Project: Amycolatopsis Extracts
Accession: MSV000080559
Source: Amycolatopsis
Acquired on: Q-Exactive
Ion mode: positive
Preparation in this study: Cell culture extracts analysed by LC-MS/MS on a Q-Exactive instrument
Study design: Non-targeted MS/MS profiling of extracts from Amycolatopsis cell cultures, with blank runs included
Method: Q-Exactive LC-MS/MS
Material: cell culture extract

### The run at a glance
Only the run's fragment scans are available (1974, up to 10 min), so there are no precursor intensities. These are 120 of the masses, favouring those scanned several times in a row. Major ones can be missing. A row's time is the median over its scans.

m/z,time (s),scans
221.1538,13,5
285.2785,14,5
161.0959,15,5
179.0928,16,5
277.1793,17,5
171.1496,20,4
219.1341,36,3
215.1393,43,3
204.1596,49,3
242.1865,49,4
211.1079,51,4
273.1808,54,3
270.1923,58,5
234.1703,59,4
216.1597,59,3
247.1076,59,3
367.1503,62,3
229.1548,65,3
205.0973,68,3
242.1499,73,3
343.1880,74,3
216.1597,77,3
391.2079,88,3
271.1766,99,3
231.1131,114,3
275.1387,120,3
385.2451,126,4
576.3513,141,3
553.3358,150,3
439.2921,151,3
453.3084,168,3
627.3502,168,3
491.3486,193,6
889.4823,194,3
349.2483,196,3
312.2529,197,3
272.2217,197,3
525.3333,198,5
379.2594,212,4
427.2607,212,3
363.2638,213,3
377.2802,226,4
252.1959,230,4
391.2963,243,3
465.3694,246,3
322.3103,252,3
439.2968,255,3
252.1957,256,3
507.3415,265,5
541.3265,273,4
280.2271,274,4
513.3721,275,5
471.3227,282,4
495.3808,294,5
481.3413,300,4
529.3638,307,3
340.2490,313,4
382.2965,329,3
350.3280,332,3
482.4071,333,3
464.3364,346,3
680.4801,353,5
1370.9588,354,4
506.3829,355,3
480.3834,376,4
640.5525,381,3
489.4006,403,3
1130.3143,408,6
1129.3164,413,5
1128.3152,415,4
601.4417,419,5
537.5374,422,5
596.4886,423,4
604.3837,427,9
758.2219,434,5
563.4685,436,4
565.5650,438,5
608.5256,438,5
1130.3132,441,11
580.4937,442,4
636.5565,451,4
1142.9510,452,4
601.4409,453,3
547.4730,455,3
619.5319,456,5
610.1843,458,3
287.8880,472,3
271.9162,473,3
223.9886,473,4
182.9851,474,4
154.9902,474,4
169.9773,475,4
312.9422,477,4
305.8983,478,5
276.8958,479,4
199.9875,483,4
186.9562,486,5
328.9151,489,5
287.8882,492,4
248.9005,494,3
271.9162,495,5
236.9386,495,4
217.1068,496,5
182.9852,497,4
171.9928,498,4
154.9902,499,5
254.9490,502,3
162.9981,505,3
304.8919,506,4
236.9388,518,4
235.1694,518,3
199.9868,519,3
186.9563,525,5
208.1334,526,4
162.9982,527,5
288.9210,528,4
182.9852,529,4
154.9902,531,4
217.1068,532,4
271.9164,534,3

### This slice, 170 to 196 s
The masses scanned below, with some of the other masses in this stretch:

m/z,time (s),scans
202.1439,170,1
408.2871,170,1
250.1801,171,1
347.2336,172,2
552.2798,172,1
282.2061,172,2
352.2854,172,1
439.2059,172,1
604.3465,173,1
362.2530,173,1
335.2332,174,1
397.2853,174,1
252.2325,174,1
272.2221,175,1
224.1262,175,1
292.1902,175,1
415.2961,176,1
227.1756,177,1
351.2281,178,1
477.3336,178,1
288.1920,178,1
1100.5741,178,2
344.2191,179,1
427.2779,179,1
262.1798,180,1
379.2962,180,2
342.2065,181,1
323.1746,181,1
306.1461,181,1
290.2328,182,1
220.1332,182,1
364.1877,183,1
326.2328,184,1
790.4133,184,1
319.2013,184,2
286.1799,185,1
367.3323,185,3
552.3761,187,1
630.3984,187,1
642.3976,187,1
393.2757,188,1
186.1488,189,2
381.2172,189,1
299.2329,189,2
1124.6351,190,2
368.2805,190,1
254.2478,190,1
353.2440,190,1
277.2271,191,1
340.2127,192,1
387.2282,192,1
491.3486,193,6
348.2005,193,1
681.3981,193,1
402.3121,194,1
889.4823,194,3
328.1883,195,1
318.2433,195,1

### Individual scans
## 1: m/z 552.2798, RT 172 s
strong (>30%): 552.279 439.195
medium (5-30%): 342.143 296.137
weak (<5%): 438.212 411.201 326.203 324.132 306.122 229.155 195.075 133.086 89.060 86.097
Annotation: [M+Na]+ of C27H39N5O6; a weak lead is CC(C)CC(NC(=O)C1CCCN1C(=O)C(Cc1ccccc1)NC(=O)C1CCCN1C(=O)CN)C(=O)O or something close to it. Estimated probability 0.52. Likely class: Polypeptides.
Peak assignments:
195.075 C7H12N2NaO3+
552.279 C27H39N5NaO6+ precursor

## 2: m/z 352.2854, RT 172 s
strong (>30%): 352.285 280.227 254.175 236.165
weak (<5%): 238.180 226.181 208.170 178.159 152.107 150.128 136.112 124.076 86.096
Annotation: Ion formula C21H38NO3+; adduct and structure open. Estimated probability 0.98.
Peak assignments:
136.112 C9H14N+
236.165 C14H22NO2+
254.175 C14H24NO3+
280.227 C17H30NO2+
352.285 C21H38NO3+ precursor

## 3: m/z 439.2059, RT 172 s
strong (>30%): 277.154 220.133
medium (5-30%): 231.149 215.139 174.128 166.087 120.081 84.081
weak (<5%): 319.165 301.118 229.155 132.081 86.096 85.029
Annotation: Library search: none. Ranked ion formulas (unconfirmed): C21H31N2O8+, score 0.21. Neutral losses: C6H10O5 to 277.154. Low-mass fragments fit 174.128 C12H16N+, 120.081 C8H10N+, 84.081 C5H10N+. Often a marker: 120.081 (phenylalanine immonium), 84.081 (lysine or pipecolate immonium); isomers are possible.

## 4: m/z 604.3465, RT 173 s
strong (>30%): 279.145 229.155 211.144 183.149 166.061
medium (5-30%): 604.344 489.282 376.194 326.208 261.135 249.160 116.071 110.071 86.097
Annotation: Likely formula C29H45N7O7 ([M+H]+, ion C29H46N7O7+). Estimated probability 0.95. Likely class: Polypeptides.
Peak assignments:
86.097 C5H12N+
110.071 C5H8N3+
116.071 C5H10NO2+
166.061 C7H8N3O2+
183.149 C10H19N2O+
211.144 C11H19N2O2+
229.155 C11H21N2O3+
249.160 C14H21N2O2+
376.194 C13H26N7O6+
489.282 C24H37N6O5+
604.344 C29H46N7O7+ precursor

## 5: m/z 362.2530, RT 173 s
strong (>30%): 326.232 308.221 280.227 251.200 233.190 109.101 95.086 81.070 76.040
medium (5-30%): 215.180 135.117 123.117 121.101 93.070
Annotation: Likely formula C18H35NO6 ([M+H]+, ion C18H36NO6+). Estimated probability 0.90. Likely class: Carboxylic acids and derivatives. A better scan would help confirm this.
Candidates for C18H35NO6 [M+H]+, with the chance of each:
O=C(O)CNC(=O)CCCCCCCC(O)C(O)CCCCCCO (in silico): 0.15
other: 0.85
Peak assignments:
76.040 C2H6NO2+
81.070 C6H9+
93.070 C7H9+
95.086 C7H11+
109.101 C8H13+
121.101 C9H13+
123.117 C9H15+
135.117 C10H15+
215.180 C16H23+
233.190 C16H25O+
251.200 C16H27O2+
280.227 C17H30NO2+
308.221 C18H30NO3+
326.232 C18H32NO4+

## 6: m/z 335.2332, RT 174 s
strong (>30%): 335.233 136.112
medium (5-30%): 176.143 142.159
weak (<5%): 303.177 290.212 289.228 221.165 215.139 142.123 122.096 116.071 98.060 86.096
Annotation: Ion formula C19H31N2O3+; adduct and structure open. Estimated probability 0.98. Likely class: Carboxylic acids and derivatives.
Peak assignments:
86.096 C5H12N+
116.071 C5H10NO2+
136.112 C9H14N+
142.159 C9H20N+
176.143 C12H18N+
289.228 C18H29N2O+
335.233 C19H31N2O3+ precursor

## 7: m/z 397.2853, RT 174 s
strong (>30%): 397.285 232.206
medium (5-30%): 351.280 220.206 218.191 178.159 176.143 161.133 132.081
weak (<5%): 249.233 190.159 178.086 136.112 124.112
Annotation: Likely formula C25H36N2O2 ([M+H]+, ion C25H37N2O2+). Estimated probability 0.90.
Peak assignments:
124.112 C8H14N+
132.081 C9H10N+
136.112 C9H14N+
161.133 C12H17+
176.143 C12H18N+
178.086 C10H12NO2+
178.159 C12H20N+
190.159 C13H20N+
218.191 C15H24N+
220.206 C15H26N+
232.206 C16H26N+
249.233 C16H29N2+
351.280 C24H35N2+
397.285 C25H37N2O2+ precursor

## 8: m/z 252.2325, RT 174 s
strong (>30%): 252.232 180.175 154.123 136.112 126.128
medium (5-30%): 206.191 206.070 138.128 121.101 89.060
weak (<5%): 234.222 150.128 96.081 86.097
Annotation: Likely formula C16H29NO ([M+H]+, ion C16H30NO+). Estimated probability 0.74.
Peak assignments:
121.101 C9H13+
126.128 C8H16N+
136.112 C9H14N+
138.128 C9H16N+
154.123 C9H16NO+
180.175 C12H22N+
206.191 C14H24N+
252.232 C16H30NO+ precursor

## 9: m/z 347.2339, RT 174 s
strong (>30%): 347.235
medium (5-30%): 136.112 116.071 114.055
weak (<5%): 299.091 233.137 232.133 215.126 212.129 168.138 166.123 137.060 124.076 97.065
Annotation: Ion formula C20H31N2O3+; adduct and structure open. Estimated probability 0.94. Likely class: Carboxylic acids and derivatives.
Peak assignments:
97.065 C6H9O+
114.055 C5H8NO2+
116.071 C5H10NO2+
124.076 C7H10NO+
136.112 C9H14N+
137.060 C8H9O2+
168.138 C10H18NO+
212.129 C11H18NO3+
232.133 C14H18NO2+
347.235 C20H31N2O3+ precursor

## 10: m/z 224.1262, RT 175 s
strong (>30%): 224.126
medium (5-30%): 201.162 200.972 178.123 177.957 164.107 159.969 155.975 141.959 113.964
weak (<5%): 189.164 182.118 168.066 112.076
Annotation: Reads as inorganic or metal-containing ion. A better scan would help confirm this. Estimated probability 0.78.

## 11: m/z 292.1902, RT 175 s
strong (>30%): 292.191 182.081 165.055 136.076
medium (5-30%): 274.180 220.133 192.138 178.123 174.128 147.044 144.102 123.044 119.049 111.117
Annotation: Level 3: related to the [M+H]+ ion of a known compound, O=C(O)C(Cc1ccc(O)cc1)NC1CCCCC1, with +C2H4 (+28.0313 Da). So [M+H]+ of C17H25NO3. The formula is firmer than the structure.
Peak assignments:
111.117 C8H15+
119.049 C8H7O+
123.044 C7H7O2+
136.076 C8H10NO+
147.044 C9H7O2+
165.055 C9H9O3+
182.081 C9H12NO3+
292.191 C17H26NO3+ precursor

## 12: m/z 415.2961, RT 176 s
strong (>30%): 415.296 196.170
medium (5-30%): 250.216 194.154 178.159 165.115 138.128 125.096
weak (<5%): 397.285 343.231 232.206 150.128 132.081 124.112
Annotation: Likely formula C25H38N2O3 ([M+H]+, ion C25H39N2O3+). Estimated probability 0.84.
Peak assignments:
125.096 C8H13O+
138.128 C9H16N+
150.128 C10H16N+
178.159 C12H20N+
194.154 C12H20NO+
196.170 C12H22NO+
250.216 C16H28NO+
415.296 C25H39N2O3+ precursor

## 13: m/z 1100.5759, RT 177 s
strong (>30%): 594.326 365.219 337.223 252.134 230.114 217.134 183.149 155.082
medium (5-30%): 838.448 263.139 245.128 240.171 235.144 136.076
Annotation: [M+H]+ of C55H77N11O13; a weak lead is CCC(C)C(NC(=O)C1CCCN1C(=O)CNC(=O)C1CCCN1C(=O)C(Cc1ccccc1)NC(=O)C1CCCN1C(=O)C(Cc1ccc(O)cc1)NC(=O)C(N)C(C)C)C(=O)N1CCCC1C(=O)NC(CC(N)=O)C(=O)O or something close to it. Estimated probability 0.51. Likely class: Carboxylic acids and derivatives.
Candidates for C55H77N11O13 [M+H]+, with the chance of each:
CCC(C)C(NC(=O)C1CCCN1C(=O)CNC(=O)C1CCCN1C(=O)C(Cc1ccccc1)NC(=O)C1CCCN1C(=O)C(Cc1ccc(O)cc1)NC(=O)C(N)C(C)C)C(=O)N1CCCC1C(=O)NC(CC(N)=O)C(=O)O: 0.20
other: 0.80
Peak assignments:
136.076 C8H10NO+
155.082 C7H11N2O2+
183.149 C10H19N2O+
217.134 C13H17N2O+
235.144 C13H19N2O2+
240.171 C12H22N3O2+
245.128 C14H17N2O2+
252.134 C12H18N3O3+
263.139 C14H19N2O3+

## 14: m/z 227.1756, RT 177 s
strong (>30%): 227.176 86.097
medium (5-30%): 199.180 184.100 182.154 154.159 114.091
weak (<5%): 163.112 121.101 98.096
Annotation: [M+H]+ of C12H22N2O2; a weak lead is Cyclo(L-leucyl-leucyl), CC(C)CC1NC(=O)C(CC(C)C)NC1=O or something close to it. Estimated probability 0.50. Likely class: Carboxylic acids and derivatives.
Peak assignments:
86.097 C5H12N+
114.091 C6H12NO+
154.159 C10H20N+
182.154 C11H20NO+
199.180 C11H23N2O+
227.176 C12H23N2O2+ precursor

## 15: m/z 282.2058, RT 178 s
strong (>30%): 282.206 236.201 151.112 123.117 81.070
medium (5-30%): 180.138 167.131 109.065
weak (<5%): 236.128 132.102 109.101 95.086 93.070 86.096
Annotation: Likely formula C16H27NO3 ([M+H]+, ion C16H28NO3+). Estimated probability 0.83. Likely class: Carboxylic acids and derivatives.
Peak assignments:
81.070 C6H9+
95.086 C7H11+
109.065 C7H9O+
109.101 C8H13+
123.117 C9H15+
151.112 C10H15O+
180.138 C11H18NO+
236.201 C15H26NO+
282.206 C16H28NO3+ precursor

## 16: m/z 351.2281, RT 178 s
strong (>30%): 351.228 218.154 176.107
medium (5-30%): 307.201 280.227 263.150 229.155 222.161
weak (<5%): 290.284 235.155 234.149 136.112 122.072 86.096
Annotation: Likely formula C19H30N2O4 ([M+H]+, ion C19H31N2O4+). Estimated probability 0.71.
Peak assignments:
86.096 C5H12N+
136.112 C9H14N+
176.107 C11H14NO+
218.154 C14H20NO+
222.161 C14H22O2+•
229.155 C11H21N2O3+
234.149 C14H20NO2+
263.150 C15H21NO3+•
280.227 C17H30NO2+
307.201 C17H27N2O3+
351.228 C19H31N2O4+ precursor

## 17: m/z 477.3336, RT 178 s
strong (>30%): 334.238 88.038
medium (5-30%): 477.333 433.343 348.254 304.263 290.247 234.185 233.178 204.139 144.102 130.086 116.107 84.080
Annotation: Ion formula probably C27H45N2O5+. Estimated probability 0.84.
Peak assignments:
84.080 C5H10N+
88.038 C3H6NO2+
116.107 C6H14NO+
130.086 C6H12NO2+
144.102 C7H14NO2+
204.139 C13H18NO+
234.185 C15H24NO+
290.247 C19H32NO+
304.263 C20H34NO+
334.238 C20H32NO3+
348.254 C21H34NO3+
433.343 C26H45N2O3+
477.333 C27H45N2O5+ precursor

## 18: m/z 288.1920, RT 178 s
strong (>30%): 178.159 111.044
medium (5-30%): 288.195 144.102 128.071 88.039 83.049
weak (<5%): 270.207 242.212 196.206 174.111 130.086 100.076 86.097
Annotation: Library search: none. Ranked ion formulas (unconfirmed): C13H26N3O4+, score 0.73. If right, neutral C13H25N3O4, [M+H]+. If C13H26N3O4+: fragment formulas: 178.159 C12H20N+, 144.102 C7H14NO2+, 128.071 C6H10NO2+, 111.044 C6H7O2+, 88.039 C3H6NO2+, 83.049 C5H7O+.

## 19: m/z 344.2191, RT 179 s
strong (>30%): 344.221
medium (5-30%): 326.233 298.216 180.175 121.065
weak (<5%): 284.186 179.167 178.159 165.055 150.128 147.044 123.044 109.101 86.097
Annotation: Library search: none. No confident formula. Low-mass fragments fit 150.128 C10H16N+, 109.101 C8H13+, 86.097 C5H12N+.

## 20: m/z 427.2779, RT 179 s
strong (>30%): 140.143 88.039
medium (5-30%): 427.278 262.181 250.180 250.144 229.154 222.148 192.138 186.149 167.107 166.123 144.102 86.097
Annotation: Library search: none. No confident formula. Low-mass fragments fit 140.143 C9H18N+, 88.039 C3H6NO2+, 86.097 C5H12N+. Often a marker: 86.097 (leucine or isoleucine immonium); isomers are possible.

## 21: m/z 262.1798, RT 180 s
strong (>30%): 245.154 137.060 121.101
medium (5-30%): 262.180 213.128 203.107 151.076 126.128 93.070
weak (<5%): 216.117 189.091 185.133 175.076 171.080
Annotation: Ion formula C16H24NO2+; adduct and structure open. Estimated probability 0.99.
Peak assignments:
93.070 C7H9+
121.101 C9H13+
126.128 C8H16N+
137.060 C8H9O2+
151.076 C9H11O2+
189.091 C12H13O2+
203.107 C13H15O2+
213.128 C15H17O+
245.154 C16H21O2+
262.180 C16H24NO2+ precursor

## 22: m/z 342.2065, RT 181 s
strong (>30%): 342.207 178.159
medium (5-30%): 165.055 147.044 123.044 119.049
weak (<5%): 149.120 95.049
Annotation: Ion formula C21H28NO3+; adduct and structure open. Estimated probability 0.98. Likely class: Phenylpropanoic acids.
Peak assignments:
119.049 C8H7O+
123.044 C7H7O2+
147.044 C9H7O2+
165.055 C9H9O3+
178.159 C12H20N+
342.207 C21H28NO3+ precursor

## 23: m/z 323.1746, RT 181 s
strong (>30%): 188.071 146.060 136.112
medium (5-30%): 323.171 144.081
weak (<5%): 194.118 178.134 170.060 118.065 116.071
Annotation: Ion formula probably C20H23N2O2+. Estimated probability 0.88.
Peak assignments:
136.112 C9H14N+
144.081 C10H10N+
146.060 C9H8NO+
188.071 C11H10NO2+

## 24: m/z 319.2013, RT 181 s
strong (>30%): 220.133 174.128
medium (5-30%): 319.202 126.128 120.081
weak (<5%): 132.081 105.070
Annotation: Ion formula probably C18H27N2O3+. Estimated probability 0.54.
Peak assignments:
120.081 C8H10N+
126.128 C8H16N+
174.128 C12H16N+
220.133 C13H18NO2+
319.202 C18H27N2O3+ precursor

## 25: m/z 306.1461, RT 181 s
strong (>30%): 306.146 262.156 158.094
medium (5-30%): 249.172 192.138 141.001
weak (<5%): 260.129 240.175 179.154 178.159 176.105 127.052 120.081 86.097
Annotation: Ion formula probably C18H21NNaO2+. Estimated probability 0.57.
Candidates for C18H21NO2 [M+Na]+, with the chance of each:
2-tert-butyl-1,2,3,4-tetrahydroacridine-9-carboxylic acid, CC(C)(C)C1CCc2nc3ccccc3c(C(=O)O)c2C1: 0.11
beloxamide, CC(=O)N(CCCc1ccccc1)OCc1ccccc1: 0.03
other: 0.86
Peak assignments:
158.094 C9H13NNa+
192.138 C12H18NO+
262.156 C17H21NNa+
306.146 C18H21NNaO2+ precursor

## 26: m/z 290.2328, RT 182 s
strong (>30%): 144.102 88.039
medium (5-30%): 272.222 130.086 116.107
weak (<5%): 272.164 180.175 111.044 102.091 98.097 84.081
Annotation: Likely formula C15H31NO4 ([M+H]+, ion C15H32NO4+). Estimated probability 0.90. Likely class: Carboxylic acids and derivatives.
Peak assignments:
84.081 C5H10N+
88.039 C3H6NO2+
102.091 C5H12NO+
116.107 C6H14NO+
130.086 C6H12NO2+
144.102 C7H14NO2+
272.222 C15H30NO3+

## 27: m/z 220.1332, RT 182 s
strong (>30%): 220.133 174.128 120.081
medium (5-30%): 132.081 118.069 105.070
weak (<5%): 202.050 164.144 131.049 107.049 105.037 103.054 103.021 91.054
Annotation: Ion formula C13H18NO2+; adduct and structure open. Estimated probability 1.00. Likely class: Carboxylic acids and derivatives.
Peak assignments:
91.054 C7H7+
103.054 C8H7+
105.070 C8H9+
120.081 C8H10N+
132.081 C9H10N+
174.128 C12H16N+
220.133 C13H18NO2+ precursor

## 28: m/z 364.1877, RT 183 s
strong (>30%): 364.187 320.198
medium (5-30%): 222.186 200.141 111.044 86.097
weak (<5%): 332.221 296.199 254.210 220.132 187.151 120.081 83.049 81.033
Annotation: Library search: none. Ranked ion formulas (unconfirmed): C18H26N3O5+, score 0.47. Neutral losses: CO2 to 320.198. Low-mass fragments fit 111.044 C6H7O2+, 86.097 C5H12N+. Often a marker: 86.097 (leucine or isoleucine immonium); isomers are possible.

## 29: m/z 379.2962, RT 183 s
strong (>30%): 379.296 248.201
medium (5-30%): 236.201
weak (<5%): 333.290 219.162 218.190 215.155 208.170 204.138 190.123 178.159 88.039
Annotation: Likely formula C22H38N2O3 ([M+H]+, ion C22H39N2O3+). Estimated probability 0.94. Likely class: Carboxylic acids and derivatives.
Peak assignments:
236.201 C15H26NO+
248.201 C16H26NO+
333.290 C21H37N2O+
379.296 C22H39N2O3+ precursor

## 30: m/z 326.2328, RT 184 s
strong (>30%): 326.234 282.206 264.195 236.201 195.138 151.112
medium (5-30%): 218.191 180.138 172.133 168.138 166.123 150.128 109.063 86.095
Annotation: Likely formula C18H31NO4 ([M+H]+, ion C18H32NO4+). Estimated probability 0.84.
Peak assignments:
150.128 C10H16N+
151.112 C10H15O+
166.123 C10H16NO+
168.138 C10H18NO+
172.133 C9H18NO2+
180.138 C11H18NO+
195.138 C12H19O2+
218.191 C15H24N+
236.201 C15H26NO+
264.195 C16H26NO2+
282.206 C16H28NO3+
326.234 C18H32NO4+ precursor

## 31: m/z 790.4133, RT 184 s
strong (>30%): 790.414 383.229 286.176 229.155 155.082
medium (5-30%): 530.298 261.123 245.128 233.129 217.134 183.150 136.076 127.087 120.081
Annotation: Likely CCC(C)C(NC(=O)C1CCCN1C(=O)CNC(=O)C1CCCN1C(=O)C(Cc1ccccc1)NC(=O)C1CCCN1C(=O)C(N)Cc1ccc(O)cc1)C(=O)O or a close isomer (C41H55N7O9, [M+H]+). Estimated probability 0.72.
Peak assignments:
120.081 C8H10N+
127.087 C6H11N2O+
136.076 C8H10NO+
155.082 C7H11N2O2+
183.150 C10H19N2O+
217.134 C13H17N2O+
229.155 C11H21N2O3+
233.129 C13H17N2O2+
245.128 C14H17N2O2+
261.123 C14H17N2O3+
286.176 C13H24N3O4+
530.298 C27H40N5O6+
790.414 C41H56N7O9+ precursor

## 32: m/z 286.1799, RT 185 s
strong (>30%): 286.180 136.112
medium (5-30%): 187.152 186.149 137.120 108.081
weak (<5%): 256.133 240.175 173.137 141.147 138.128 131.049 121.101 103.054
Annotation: Likely formula C18H23NO2 ([M+H]+, ion C18H24NO2+). Estimated probability 0.85.
Peak assignments:
103.054 C8H7+
108.081 C7H10N+
121.101 C9H13+
131.049 C9H7O+
136.112 C9H14N+
138.128 C9H16N+
186.149 C10H20NO2+
240.175 C17H22N+
256.133 C16H18NO2+
286.180 C18H24NO2+ precursor

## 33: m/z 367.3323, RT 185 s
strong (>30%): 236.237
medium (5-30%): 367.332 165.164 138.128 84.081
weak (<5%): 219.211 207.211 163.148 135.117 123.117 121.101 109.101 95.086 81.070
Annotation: Likely formula C22H42N2O2 ([M+H]+, ion C22H43N2O2+). Estimated probability 0.75.
Peak assignments:
84.081 C5H10N+
109.101 C8H13+
123.117 C9H15+
138.128 C9H16N+
165.164 C12H21+
207.211 C15H27+
219.211 C16H27+
236.237 C16H30N+
367.332 C22H43N2O2+ precursor

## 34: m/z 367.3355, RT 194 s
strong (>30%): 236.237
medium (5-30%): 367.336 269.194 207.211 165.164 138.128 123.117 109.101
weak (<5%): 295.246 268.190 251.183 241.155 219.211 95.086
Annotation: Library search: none. No confident formula. Low-mass fragments fit 165.164 C12H21+, 138.128 C9H16N+, 123.117 C9H15+, 109.101 C8H13+.

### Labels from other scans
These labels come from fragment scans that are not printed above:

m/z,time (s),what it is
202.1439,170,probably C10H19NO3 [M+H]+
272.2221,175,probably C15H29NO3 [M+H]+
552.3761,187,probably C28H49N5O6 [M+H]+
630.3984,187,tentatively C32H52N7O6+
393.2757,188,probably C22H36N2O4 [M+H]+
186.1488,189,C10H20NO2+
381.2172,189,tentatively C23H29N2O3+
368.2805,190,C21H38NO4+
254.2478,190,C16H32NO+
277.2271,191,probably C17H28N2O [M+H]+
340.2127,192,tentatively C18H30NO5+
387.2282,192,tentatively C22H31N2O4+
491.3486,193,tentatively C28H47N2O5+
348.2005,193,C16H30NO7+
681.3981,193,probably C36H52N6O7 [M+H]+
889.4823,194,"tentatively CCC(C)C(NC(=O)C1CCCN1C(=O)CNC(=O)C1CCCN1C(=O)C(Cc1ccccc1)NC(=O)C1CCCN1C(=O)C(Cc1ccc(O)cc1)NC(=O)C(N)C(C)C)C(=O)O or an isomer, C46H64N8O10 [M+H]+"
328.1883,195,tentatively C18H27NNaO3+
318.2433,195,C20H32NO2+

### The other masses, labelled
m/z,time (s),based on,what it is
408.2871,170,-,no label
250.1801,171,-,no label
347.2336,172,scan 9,C20H31N2O3+
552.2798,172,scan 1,"tentatively CC(C)CC(NC(=O)C1CCCN1C(=O)C(Cc1ccccc1)NC(=O)C1CCCN1C(=O)CN)C(=O)O or an isomer, C27H39N5O6 [M+Na]+"
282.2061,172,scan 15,probably C16H27NO3 [M+H]+
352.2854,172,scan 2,C21H38NO3+
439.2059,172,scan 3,no label
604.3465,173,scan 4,probably C29H45N7O7 [M+H]+
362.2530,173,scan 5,probably C18H35NO6 [M+H]+
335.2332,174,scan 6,C19H31N2O3+
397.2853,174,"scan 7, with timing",probably [M+H-H2O]+ of the molecule that gives 415.2961 (C25H38N2O3)
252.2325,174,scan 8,probably C16H29NO [M+H]+
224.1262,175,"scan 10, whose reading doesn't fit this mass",no label
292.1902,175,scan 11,probably C17H25NO3 [M+H]+
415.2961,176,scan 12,probably C25H38N2O3 [M+H]+
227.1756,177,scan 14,"tentatively Cyclo(L-leucyl-leucyl) or an isomer, C12H22N2O2 [M+H]+"
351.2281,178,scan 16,probably C19H30N2O4 [M+H]+
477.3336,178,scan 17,tentatively C27H45N2O5+
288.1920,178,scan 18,no label
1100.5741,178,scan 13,"tentatively CCC(C)C(NC(=O)C1CCCN1C(=O)CNC(=O)C1CCCN1C(=O)C(Cc1ccccc1)NC(=O)C1CCCN1C(=O)C(Cc1ccc(O)cc1)NC(=O)C(N)C(C)C)C(=O)N1CCCC1C(=O)NC(CC(N)=O)C(=O)O or an isomer, C55H77N11O13 [M+H]+"
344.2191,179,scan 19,no label
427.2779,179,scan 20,no label
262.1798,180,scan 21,C16H24NO2+
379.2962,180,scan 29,probably C22H38N2O3 [M+H]+
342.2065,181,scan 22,C21H28NO3+
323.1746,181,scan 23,tentatively C20H23N2O2+
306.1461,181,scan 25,tentatively C18H21NNaO2+
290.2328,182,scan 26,probably C15H31NO4 [M+H]+
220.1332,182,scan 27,C13H18NO2+
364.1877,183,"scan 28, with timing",probably [M+K]+ of the molecule that gives 326.2328 (C18H31NO4)
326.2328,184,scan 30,probably C18H31NO4 [M+H]+
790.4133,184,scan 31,"likely CCC(C)C(NC(=O)C1CCCN1C(=O)CNC(=O)C1CCCN1C(=O)C(Cc1ccccc1)NC(=O)C1CCCN1C(=O)C(N)Cc1ccc(O)cc1)C(=O)O or an isomer, C41H55N7O9 [M+H]+"
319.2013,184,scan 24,tentatively C18H27N2O3+
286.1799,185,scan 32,probably C18H23NO2 [M+H]+
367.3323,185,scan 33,probably C22H42N2O2 [M+H]+
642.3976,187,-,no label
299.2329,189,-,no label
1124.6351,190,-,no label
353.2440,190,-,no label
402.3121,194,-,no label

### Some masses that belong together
- At 176 s, 2 masses probably come from one molecule, C25H38N2O3: 415.2961 [M+H]+ and 397.2853 [M+H-H2O]+.
- At 184 s, 2 masses probably come from one molecule, C18H31NO4: 326.2328 [M+H]+ and 364.1877 [M+K]+.